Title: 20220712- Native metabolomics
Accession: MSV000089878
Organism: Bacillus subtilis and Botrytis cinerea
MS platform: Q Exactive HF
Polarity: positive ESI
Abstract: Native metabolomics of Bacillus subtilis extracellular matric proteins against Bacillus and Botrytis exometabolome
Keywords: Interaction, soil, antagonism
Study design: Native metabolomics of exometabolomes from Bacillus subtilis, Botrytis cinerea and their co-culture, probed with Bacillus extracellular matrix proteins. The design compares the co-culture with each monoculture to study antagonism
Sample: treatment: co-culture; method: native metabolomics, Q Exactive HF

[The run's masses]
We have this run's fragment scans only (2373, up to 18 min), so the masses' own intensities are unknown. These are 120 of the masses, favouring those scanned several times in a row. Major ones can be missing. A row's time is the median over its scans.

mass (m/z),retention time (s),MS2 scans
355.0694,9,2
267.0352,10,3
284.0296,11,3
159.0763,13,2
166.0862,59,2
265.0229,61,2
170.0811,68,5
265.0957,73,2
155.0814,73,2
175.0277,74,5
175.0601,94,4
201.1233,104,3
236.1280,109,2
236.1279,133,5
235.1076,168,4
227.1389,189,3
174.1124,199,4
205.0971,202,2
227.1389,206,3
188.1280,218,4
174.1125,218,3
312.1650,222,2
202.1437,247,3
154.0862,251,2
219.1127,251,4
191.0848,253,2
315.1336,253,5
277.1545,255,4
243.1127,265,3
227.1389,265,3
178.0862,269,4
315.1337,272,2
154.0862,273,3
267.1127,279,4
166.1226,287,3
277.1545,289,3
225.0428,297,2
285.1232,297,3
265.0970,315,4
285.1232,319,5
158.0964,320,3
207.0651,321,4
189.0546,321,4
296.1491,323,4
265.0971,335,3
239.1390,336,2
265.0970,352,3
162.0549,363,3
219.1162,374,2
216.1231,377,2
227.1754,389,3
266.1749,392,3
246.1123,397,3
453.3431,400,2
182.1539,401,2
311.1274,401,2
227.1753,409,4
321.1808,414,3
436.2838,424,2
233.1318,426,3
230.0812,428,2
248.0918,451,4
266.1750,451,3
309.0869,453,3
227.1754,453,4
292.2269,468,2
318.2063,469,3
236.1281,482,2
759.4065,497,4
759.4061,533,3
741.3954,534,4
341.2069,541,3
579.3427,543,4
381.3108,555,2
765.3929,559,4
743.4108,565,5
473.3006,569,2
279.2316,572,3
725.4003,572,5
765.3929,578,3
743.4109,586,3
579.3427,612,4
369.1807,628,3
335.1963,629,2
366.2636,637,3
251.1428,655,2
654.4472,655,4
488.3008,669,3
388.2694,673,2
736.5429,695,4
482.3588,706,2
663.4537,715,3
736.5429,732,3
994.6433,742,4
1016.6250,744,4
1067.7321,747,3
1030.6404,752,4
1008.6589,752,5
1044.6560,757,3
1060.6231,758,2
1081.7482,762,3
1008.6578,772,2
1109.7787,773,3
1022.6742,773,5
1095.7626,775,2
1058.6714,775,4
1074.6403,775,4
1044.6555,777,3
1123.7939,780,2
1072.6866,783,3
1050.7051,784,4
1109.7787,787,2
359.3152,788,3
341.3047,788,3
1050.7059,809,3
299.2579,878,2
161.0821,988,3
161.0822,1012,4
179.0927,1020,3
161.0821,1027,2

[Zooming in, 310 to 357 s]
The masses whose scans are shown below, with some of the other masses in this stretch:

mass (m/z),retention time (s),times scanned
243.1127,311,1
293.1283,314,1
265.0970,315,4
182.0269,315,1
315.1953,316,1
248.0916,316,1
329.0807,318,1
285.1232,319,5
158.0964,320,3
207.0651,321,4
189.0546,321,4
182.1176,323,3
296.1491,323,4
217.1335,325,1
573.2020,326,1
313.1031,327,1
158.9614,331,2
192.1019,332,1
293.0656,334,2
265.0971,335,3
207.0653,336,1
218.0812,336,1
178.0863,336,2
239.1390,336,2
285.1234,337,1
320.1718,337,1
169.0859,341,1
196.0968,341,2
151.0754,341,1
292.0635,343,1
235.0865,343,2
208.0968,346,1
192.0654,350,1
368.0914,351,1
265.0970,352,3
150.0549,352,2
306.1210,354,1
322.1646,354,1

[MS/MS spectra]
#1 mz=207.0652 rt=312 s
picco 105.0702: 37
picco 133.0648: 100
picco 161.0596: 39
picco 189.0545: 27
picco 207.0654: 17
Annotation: Ion formula C11H11O4+; adduct and structure open.
Annotated peaks: m/z 105.0702 C8H9+ | m/z 133.0648 C9H9O+ (loss of C2H2O3) | m/z 161.0596 C10H9O2+ (loss of CH2O2) | m/z 189.0545 C11H9O3+ (loss of H2O) | m/z 207.0654 precursor

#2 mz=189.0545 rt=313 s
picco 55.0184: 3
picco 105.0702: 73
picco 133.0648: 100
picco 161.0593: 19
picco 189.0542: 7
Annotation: Ion formula C11H9O3+; adduct and structure open.
Annotated peaks: m/z 105.0702 C8H9+ (loss of C3O3) | m/z 133.0648 C9H9O+ (loss of C2O2) | m/z 161.0593 C10H9O2+ (loss of CO) | m/z 189.0542 precursor

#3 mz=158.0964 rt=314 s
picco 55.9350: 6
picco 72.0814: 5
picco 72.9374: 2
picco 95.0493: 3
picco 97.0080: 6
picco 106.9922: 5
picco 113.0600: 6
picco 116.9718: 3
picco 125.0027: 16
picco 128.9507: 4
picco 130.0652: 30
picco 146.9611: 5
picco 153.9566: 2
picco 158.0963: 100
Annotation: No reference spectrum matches. No formula scored well. Precursor loses C2H4 to 130.0652. Low-mass fragments fit 130.0652 C9H8N+.

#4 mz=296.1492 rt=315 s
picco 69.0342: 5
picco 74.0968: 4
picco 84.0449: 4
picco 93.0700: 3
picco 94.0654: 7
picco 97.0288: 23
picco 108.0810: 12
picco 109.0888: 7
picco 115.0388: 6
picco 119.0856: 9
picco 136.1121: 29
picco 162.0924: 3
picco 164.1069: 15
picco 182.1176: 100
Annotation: Ion formula C15H22NO5+; adduct and structure open.
Annotated peaks: m/z 69.0342 C4H5O+ | m/z 94.0654 C6H8N+ | m/z 97.0288 C5H5O2+ | m/z 108.0810 C7H10N+ | m/z 115.0388 C5H7O3+ | m/z 119.0856 C9H11+ | m/z 136.1121 C9H14N+ | m/z 164.1069 C10H14NO+ | m/z 182.1176 C10H16NO2+

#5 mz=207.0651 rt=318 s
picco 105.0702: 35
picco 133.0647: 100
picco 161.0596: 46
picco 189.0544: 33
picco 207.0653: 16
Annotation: Ion formula C11H11O4+; adduct and structure open.
Annotated peaks: m/z 105.0702 C8H9+ | m/z 133.0647 C9H9O+ (loss of C2H2O3) | m/z 161.0596 C10H9O2+ (loss of CH2O2) | m/z 189.0544 C11H9O3+ (loss of H2O) | m/z 207.0653 precursor

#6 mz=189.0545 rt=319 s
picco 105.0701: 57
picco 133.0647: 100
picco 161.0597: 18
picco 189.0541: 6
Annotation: Ion formula C11H9O3+; adduct and structure open.
Annotated peaks: m/z 105.0701 C8H9+ (loss of C3O3) | m/z 133.0647 C9H9O+ (loss of C2O2) | m/z 161.0597 C10H9O2+ (loss of CO) | m/z 189.0541 precursor

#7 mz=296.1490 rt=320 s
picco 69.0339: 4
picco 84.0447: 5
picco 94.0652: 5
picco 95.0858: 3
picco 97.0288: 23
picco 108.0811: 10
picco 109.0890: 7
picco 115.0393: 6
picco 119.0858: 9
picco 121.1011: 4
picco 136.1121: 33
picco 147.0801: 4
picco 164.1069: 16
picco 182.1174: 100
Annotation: Ion formula C15H22NO5+; adduct and structure open.
Annotated peaks: m/z 69.0339 C4H5O+ | m/z 84.0447 C4H6NO+ | m/z 94.0652 C6H8N+ | m/z 97.0288 C5H5O2+ | m/z 108.0811 C7H10N+ | m/z 115.0393 C5H7O3+ | m/z 119.0858 C9H11+ | m/z 121.1011 C9H13+ | m/z 136.1121 C9H14N+ | m/z 164.1069 C10H14NO+ | m/z 182.1174 C10H16NO2+

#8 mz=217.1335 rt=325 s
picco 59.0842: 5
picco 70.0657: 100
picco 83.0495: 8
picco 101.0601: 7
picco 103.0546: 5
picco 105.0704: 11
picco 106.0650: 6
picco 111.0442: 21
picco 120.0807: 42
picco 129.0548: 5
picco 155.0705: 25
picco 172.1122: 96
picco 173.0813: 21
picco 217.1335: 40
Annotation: C13H17N2O+; most likely C13H16N2O as [M+H]+. No structure assigned.
Annotated peaks: m/z 70.0657 C4H8N+ | m/z 83.0495 C5H7O+ | m/z 103.0546 C8H7+ | m/z 105.0704 C8H9+ | m/z 106.0650 C7H8N+ | m/z 120.0807 C8H10N+ (loss of C5H7NO) | m/z 172.1122 C12H14N+ (loss of CH3NO) | m/z 217.1335 precursor

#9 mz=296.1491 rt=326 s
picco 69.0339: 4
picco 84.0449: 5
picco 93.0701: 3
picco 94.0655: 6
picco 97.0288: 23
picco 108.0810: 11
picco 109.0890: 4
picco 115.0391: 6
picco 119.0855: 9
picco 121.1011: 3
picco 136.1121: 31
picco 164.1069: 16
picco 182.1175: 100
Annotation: Ion formula C15H22NO5+; adduct and structure open.
Annotated peaks: m/z 84.0449 C4H6NO+ | m/z 94.0655 C6H8N+ | m/z 97.0288 C5H5O2+ | m/z 108.0810 C7H10N+ | m/z 115.0391 C5H7O3+ | m/z 119.0855 C9H11+ | m/z 136.1121 C9H14N+ | m/z 164.1069 C10H14NO+ | m/z 182.1175 C10H16NO2+

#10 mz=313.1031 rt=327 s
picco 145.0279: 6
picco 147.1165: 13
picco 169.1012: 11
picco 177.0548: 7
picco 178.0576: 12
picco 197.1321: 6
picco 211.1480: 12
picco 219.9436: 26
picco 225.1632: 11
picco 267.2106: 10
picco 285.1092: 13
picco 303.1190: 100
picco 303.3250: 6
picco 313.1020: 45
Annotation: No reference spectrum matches. No formula scored well. Precursor loses CO to 285.1092. Low-mass fragments fit 169.1012 C13H13+.

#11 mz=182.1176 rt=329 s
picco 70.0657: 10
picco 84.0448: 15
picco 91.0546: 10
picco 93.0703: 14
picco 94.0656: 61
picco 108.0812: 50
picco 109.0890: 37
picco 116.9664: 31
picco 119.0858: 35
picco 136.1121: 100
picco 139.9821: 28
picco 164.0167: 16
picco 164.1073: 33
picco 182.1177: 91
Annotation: Ion formula C10H16NO2+; adduct and structure open.
Annotated peaks: m/z 70.0657 C4H8N+ | m/z 84.0448 C4H6NO+ (loss of C6H10O) | m/z 91.0546 C7H7+ (loss of C3H9NO2) | m/z 93.0703 C7H9+ (loss of C3H7NO2) | m/z 94.0656 C6H8N+ (loss of C4H8O2) | m/z 108.0812 C7H10N+ (loss of C3H6O2) | m/z 119.0858 C9H11+ (loss of CH5NO2) | m/z 136.1121 C9H14N+ (loss of CH2O2) | m/z 164.1073 C10H14NO+ (loss of H2O) | m/z 182.1177 precursor

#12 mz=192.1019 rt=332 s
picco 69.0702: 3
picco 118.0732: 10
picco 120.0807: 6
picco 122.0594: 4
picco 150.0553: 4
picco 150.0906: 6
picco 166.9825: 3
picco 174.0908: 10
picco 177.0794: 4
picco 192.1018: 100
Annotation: Ion formula C11H14NO2+; adduct and structure open.
Annotated peaks: m/z 69.0702 C5H9+ | m/z 120.0807 C8H10N+ (loss of C3H4O2) | m/z 122.0594 C7H8NO+ (loss of C4H6O) | m/z 150.0553 C8H8NO2+ (loss of C3H6) | m/z 174.0908 C11H12NO+ (loss of H2O) | m/z 177.0794 C10H11NO2+• | m/z 192.1018 precursor

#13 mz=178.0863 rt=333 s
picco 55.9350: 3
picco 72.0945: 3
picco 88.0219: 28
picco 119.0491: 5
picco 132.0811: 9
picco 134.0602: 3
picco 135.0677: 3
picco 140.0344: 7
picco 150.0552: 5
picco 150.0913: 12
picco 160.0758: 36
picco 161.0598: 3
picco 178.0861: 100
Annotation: Ion formula C10H12NO2+; adduct and structure open.
Annotated peaks: m/z 119.0491 C8H7O+ (loss of C2H5NO) | m/z 132.0811 C9H10N+ (loss of CH2O2) | m/z 134.0602 C8H8NO+ (loss of C2H4O) | m/z 150.0552 C8H8NO2+ (loss of C2H4) | m/z 150.0913 C9H12NO+ (loss of CO) | m/z 160.0758 C10H10NO+ (loss of H2O) | m/z 161.0598 C10H9O2+ (loss of NH3) | m/z 178.0861 precursor

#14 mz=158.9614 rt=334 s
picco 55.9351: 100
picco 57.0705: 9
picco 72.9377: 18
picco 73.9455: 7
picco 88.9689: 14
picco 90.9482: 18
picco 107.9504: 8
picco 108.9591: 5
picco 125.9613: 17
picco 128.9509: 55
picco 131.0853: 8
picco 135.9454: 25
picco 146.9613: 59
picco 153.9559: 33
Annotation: Reads as salt cluster ion.

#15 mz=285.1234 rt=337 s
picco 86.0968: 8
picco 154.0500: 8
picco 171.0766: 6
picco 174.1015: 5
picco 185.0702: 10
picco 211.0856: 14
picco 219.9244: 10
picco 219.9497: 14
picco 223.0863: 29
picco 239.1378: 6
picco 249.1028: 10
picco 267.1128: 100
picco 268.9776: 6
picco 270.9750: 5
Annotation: C16H17N2O3+; most likely C16H16N2O3 as [M+H]+. No structure assigned.
Candidates for C16H16N2O3 [M+H]+, with the chance of each: Fusarindole D, O=C(CCC(O)CO)c1nccc2c1[nH]c1ccccc12: 0.24 | Fusarindole E, O=C(c1nccc2c1[nH]c1ccccc12)C(O)CCCO: 0.06 | O=C(CCCC(O)O)c1nccc2c1[nH]c1ccccc12 (in silico): 0.04 | O=C(CCCCO)c1nccc2c1[nH]c1ccc(O)cc12: 0.04 | not listed: 0.62
Annotated peaks: m/z 154.0500 C7H8NO3+ | m/z 171.0766 C7H11N2O3+ | m/z 223.0863 C14H11N2O+ (loss of C2H6O2) | m/z 249.1028 C16H13N2O+ (loss of 2 H2O) | m/z 267.1128 C16H15N2O2+ (loss of H2O)

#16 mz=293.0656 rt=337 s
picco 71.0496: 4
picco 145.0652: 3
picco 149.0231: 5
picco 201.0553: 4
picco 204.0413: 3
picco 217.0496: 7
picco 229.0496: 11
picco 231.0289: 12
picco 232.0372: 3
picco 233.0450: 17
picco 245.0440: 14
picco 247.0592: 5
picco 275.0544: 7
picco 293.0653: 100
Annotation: C14H13O7+; most likely C14H12O7 as [M+H]+. No structure assigned.
Annotated peaks: m/z 71.0496 C4H7O+ | m/z 145.0652 C10H9O+ | m/z 149.0231 C8H5O3+ | m/z 201.0553 C12H9O3+ (loss of C2H4O4) | m/z 204.0413 C11H8O4+• | m/z 217.0496 C12H9O4+ (loss of C2H4O3) | m/z 229.0496 C13H9O4+ (loss of CH2O2 + H2O) | m/z 231.0289 C12H7O5+ (loss of C2H6O2) | m/z 232.0372 C12H8O5+• | m/z 233.0450 C12H9O5+ (loss of C2H4O2) | m/z 245.0440 C13H9O5+ (loss of CH4O2) | m/z 293.0653 precursor

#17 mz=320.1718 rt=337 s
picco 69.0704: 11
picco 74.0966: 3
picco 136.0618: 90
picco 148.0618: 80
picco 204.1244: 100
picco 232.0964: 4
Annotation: C15H22N5O3+; most likely C15H21N5O3 as [M+H]+. No structure assigned.
Annotated peaks: m/z 69.0704 C5H9+ | m/z 136.0618 C5H6N5+ | m/z 148.0618 C6H6N5+ | m/z 204.1244 C10H14N5+

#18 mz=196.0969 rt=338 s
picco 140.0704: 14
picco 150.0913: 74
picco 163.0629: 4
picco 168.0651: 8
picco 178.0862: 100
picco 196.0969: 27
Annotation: Ion formula C10H14NO3+; adduct and structure open.
Annotated peaks: m/z 140.0704 C7H10NO2+ (loss of C3H4O) | m/z 150.0913 C9H12NO+ (loss of CH2O2) | m/z 168.0651 C8H10NO3+ (loss of C2H4) | m/z 178.0862 C10H12NO2+ (loss of H2O) | m/z 196.0969 precursor

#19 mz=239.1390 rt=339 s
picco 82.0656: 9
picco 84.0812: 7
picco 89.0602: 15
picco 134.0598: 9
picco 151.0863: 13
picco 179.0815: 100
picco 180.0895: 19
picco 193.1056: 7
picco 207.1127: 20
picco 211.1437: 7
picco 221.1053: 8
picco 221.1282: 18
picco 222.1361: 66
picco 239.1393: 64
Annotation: C12H19N2O3+; most likely C12H18N2O3 as [M+H]+. No structure assigned.
Annotated peaks: m/z 82.0656 C5H8N+ | m/z 84.0812 C5H10N+ | m/z 134.0598 C8H8NO+ | m/z 151.0863 C8H11N2O+ (loss of C4H8O2) | m/z 179.0815 C9H11N2O2+ (loss of C3H8O) | m/z 180.0895 C9H12N2O2+• | m/z 207.1127 C11H15N2O2+ (loss of CH4O) | m/z 211.1437 C11H19N2O2+ (loss of CO) | m/z 221.1282 C12H17N2O2+ (loss of H2O) | m/z 222.1361 C12H18N2O2+• | m/z 239.1393 precursor

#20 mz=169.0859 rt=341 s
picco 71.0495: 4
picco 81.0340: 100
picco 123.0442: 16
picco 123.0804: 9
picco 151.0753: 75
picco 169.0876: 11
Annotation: C9H13O3+; most likely C9H12O3 as [M+H]+. No structure assigned.
Candidates for C9H12O3 [M+H]+, with the chance of each: Furfuryl butyrate, CCCC(=O)OCc1ccco1: 0.34 | not listed: 0.66
Annotated peaks: m/z 81.0340 C5H5O+ (loss of C4H8O2) | m/z 123.0442 C7H7O2+ (loss of C2H6O) | m/z 123.0804 C8H11O+ (loss of CH2O2) | m/z 151.0753 C9H11O2+ (loss of H2O) | m/z 169.0876 precursor

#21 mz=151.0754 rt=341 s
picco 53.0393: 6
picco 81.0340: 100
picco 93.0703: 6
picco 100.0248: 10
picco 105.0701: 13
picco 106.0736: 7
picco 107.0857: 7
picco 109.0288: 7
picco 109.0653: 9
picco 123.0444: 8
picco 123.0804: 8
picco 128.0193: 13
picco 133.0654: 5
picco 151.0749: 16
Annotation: Comes out with scan 20, and the two masses fit one molecule, C9H12O3, as [M+H]+ there and [M+H-H2O]+ here. So this ion is probably C9H11O2+.
Annotated peaks: m/z 53.0393 C4H5+ (loss of C5H6O2) | m/z 81.0340 C5H5O+ (loss of C4H6O) | m/z 93.0703 C7H9+ (loss of C2H2O2) | m/z 105.0701 C8H9+ (loss of CH2O2) | m/z 107.0857 C8H11+ (loss of CO2) | m/z 109.0288 C6H5O2+ (loss of C3H6) | m/z 109.0653 C7H9O+ (loss of C2H2O) | m/z 123.0444 C7H7O2+ (loss of C2H4) | m/z 123.0804 C8H11O+ (loss of CO) | m/z 133.0654 C9H9O+ (loss of H2O) | m/z 151.0749 precursor

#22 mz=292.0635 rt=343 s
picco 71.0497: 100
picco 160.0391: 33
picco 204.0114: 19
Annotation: C14H14NO4S+; most likely C14H13NO4S as [M+H]+. No structure assigned.
Annotated peaks: m/z 71.0497 C4H7O+ | m/z 160.0391 C9H6NO2+ | m/z 204.0114 C10H6NO2S+ (loss of C4H8O2)

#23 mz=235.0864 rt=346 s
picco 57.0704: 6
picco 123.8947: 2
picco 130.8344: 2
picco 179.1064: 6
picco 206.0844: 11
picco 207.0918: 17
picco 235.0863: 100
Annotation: Ion formula C15H11N2O+; adduct and structure open.
Annotated peaks: m/z 206.0844 C14H10N2+• | m/z 207.0918 C14H11N2+ (loss of CO) | m/z 235.0863 precursor

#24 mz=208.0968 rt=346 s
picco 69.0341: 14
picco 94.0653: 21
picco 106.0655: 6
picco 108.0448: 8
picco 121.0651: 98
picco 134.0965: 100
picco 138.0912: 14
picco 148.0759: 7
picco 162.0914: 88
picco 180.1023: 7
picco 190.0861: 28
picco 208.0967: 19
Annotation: Ion formula C11H14NO3+; adduct and structure open.
Candidates for C11H13NO3 [M+H]+, with the chance of each: CC(C)C1C(=O)OCc2ccc(C=O)n21: 0.24 | not listed: 0.76
Annotated peaks: m/z 69.0341 C4H5O+ | m/z 94.0653 C6H8N+ | m/z 106.0655 C7H8N+ | m/z 108.0448 C6H6NO+ | m/z 121.0651 C8H9O+ (loss of C3H5NO2) | m/z 134.0965 C9H12N+ (loss of C2H2O3) | m/z 138.0912 C8H12NO+ (loss of C3H2O2) | m/z 148.0759 C9H10NO+ (loss of C2H4O2) | m/z 162.0914 C10H12NO+ (loss of CH2O2) | m/z 180.1023 C10H14NO2+ (loss of CO) | m/z 190.0861 C11H12NO2+ (loss of H2O) | m/z 208.0967 precursor

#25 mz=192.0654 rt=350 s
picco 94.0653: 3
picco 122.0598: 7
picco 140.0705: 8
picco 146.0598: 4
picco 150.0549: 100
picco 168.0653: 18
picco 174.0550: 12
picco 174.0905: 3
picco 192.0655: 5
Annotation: Ion formula C10H10NO3+; adduct and structure open.
Annotated peaks: m/z 122.0598 C7H8NO+ (loss of C3H2O2) | m/z 150.0549 C8H8NO2+ (loss of C2H2O) | m/z 174.0550 C10H8NO2+ (loss of H2O) | m/z 192.0655 precursor

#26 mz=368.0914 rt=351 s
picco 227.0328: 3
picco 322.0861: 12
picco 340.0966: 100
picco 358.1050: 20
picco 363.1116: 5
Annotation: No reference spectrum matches. Formula candidates: C23H14NO4+, score 0.80. Top candidate: [M+H]+ of C23H13NO4. Under C23H14NO4+: fragments: 340.0966 C22H14NO3+, 322.0861 C22H12NO2+. Precursor loses CO to 340.0966, CH2O2 to 322.0861.

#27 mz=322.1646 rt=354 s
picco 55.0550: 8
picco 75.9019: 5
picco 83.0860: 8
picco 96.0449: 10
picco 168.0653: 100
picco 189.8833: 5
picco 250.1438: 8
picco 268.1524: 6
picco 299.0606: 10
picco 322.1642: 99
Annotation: Ion formula C17H24NO5+; adduct and structure open.
Annotated peaks: m/z 55.0550 C4H7+ | m/z 83.0860 C6H11+ | m/z 96.0449 C5H6NO+ | m/z 168.0653 C8H10NO3+ | m/z 250.1438 C14H20NO3+ (loss of C3H4O2) | m/z 322.1642 precursor

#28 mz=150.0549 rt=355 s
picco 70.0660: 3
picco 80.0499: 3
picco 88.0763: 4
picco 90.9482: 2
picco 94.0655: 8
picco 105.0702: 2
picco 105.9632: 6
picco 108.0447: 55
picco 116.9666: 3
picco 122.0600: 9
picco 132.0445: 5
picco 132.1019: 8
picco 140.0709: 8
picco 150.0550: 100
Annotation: Ion formula C8H8NO2+; adduct and structure open.
Annotated peaks: m/z 80.0499 C5H6N+ (loss of C3H2O2) | m/z 94.0655 C6H8N+ (loss of C2O2) | m/z 108.0447 C6H6NO+ (loss of C2H2O) | m/z 122.0600 C7H8NO+ (loss of CO) | m/z 132.0445 C8H6NO+ (loss of H2O) | m/z 150.0550 precursor

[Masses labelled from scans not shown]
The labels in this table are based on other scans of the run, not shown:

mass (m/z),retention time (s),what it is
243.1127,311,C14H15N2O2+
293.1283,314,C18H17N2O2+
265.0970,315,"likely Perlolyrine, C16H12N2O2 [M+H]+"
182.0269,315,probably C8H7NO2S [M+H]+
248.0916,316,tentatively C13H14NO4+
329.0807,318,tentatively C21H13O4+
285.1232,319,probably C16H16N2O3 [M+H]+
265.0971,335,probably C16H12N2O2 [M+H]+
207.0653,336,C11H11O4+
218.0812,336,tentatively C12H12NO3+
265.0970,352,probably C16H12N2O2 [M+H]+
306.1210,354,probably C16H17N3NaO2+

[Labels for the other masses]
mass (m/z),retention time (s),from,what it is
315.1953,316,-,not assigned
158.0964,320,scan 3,not assigned
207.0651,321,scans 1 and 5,C11H11O4+
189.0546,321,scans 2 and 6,C11H9O3+
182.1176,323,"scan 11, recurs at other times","C10H16NO2+ (perhaps background, or a peak's tail)"
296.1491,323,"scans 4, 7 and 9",C15H22NO5+
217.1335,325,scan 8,probably C13H16N2O [M+H]+
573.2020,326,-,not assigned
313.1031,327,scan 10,not assigned
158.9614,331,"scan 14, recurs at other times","probably a salt cluster ion (perhaps background, or a peak's tail)"
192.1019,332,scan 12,C11H14NO2+
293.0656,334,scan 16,probably C14H12O7 [M+H]+
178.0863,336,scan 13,C10H12NO2+
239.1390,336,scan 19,probably C12H18N2O3 [M+H]+
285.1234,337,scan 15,probably C16H16N2O3 [M+H]+
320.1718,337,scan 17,probably C15H21N5O3 [M+H]+
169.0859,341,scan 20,probably C9H12O3 [M+H]+
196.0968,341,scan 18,C10H14NO3+
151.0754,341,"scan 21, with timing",probably [M+H-H2O]+ of the molecule that gives 169.0859 (C9H12O3)
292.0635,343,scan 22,probably C14H13NO4S [M+H]+
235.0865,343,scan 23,C15H11N2O+
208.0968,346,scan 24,C11H14NO3+
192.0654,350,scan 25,C10H10NO3+
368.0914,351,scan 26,not assigned
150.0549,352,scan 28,C8H8NO2+
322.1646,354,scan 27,C17H24NO5+

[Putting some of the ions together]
- At 341 s, 2 masses probably come from one molecule, C9H12O3: 169.0859 [M+H]+ and 151.0754 [M+H-H2O]+.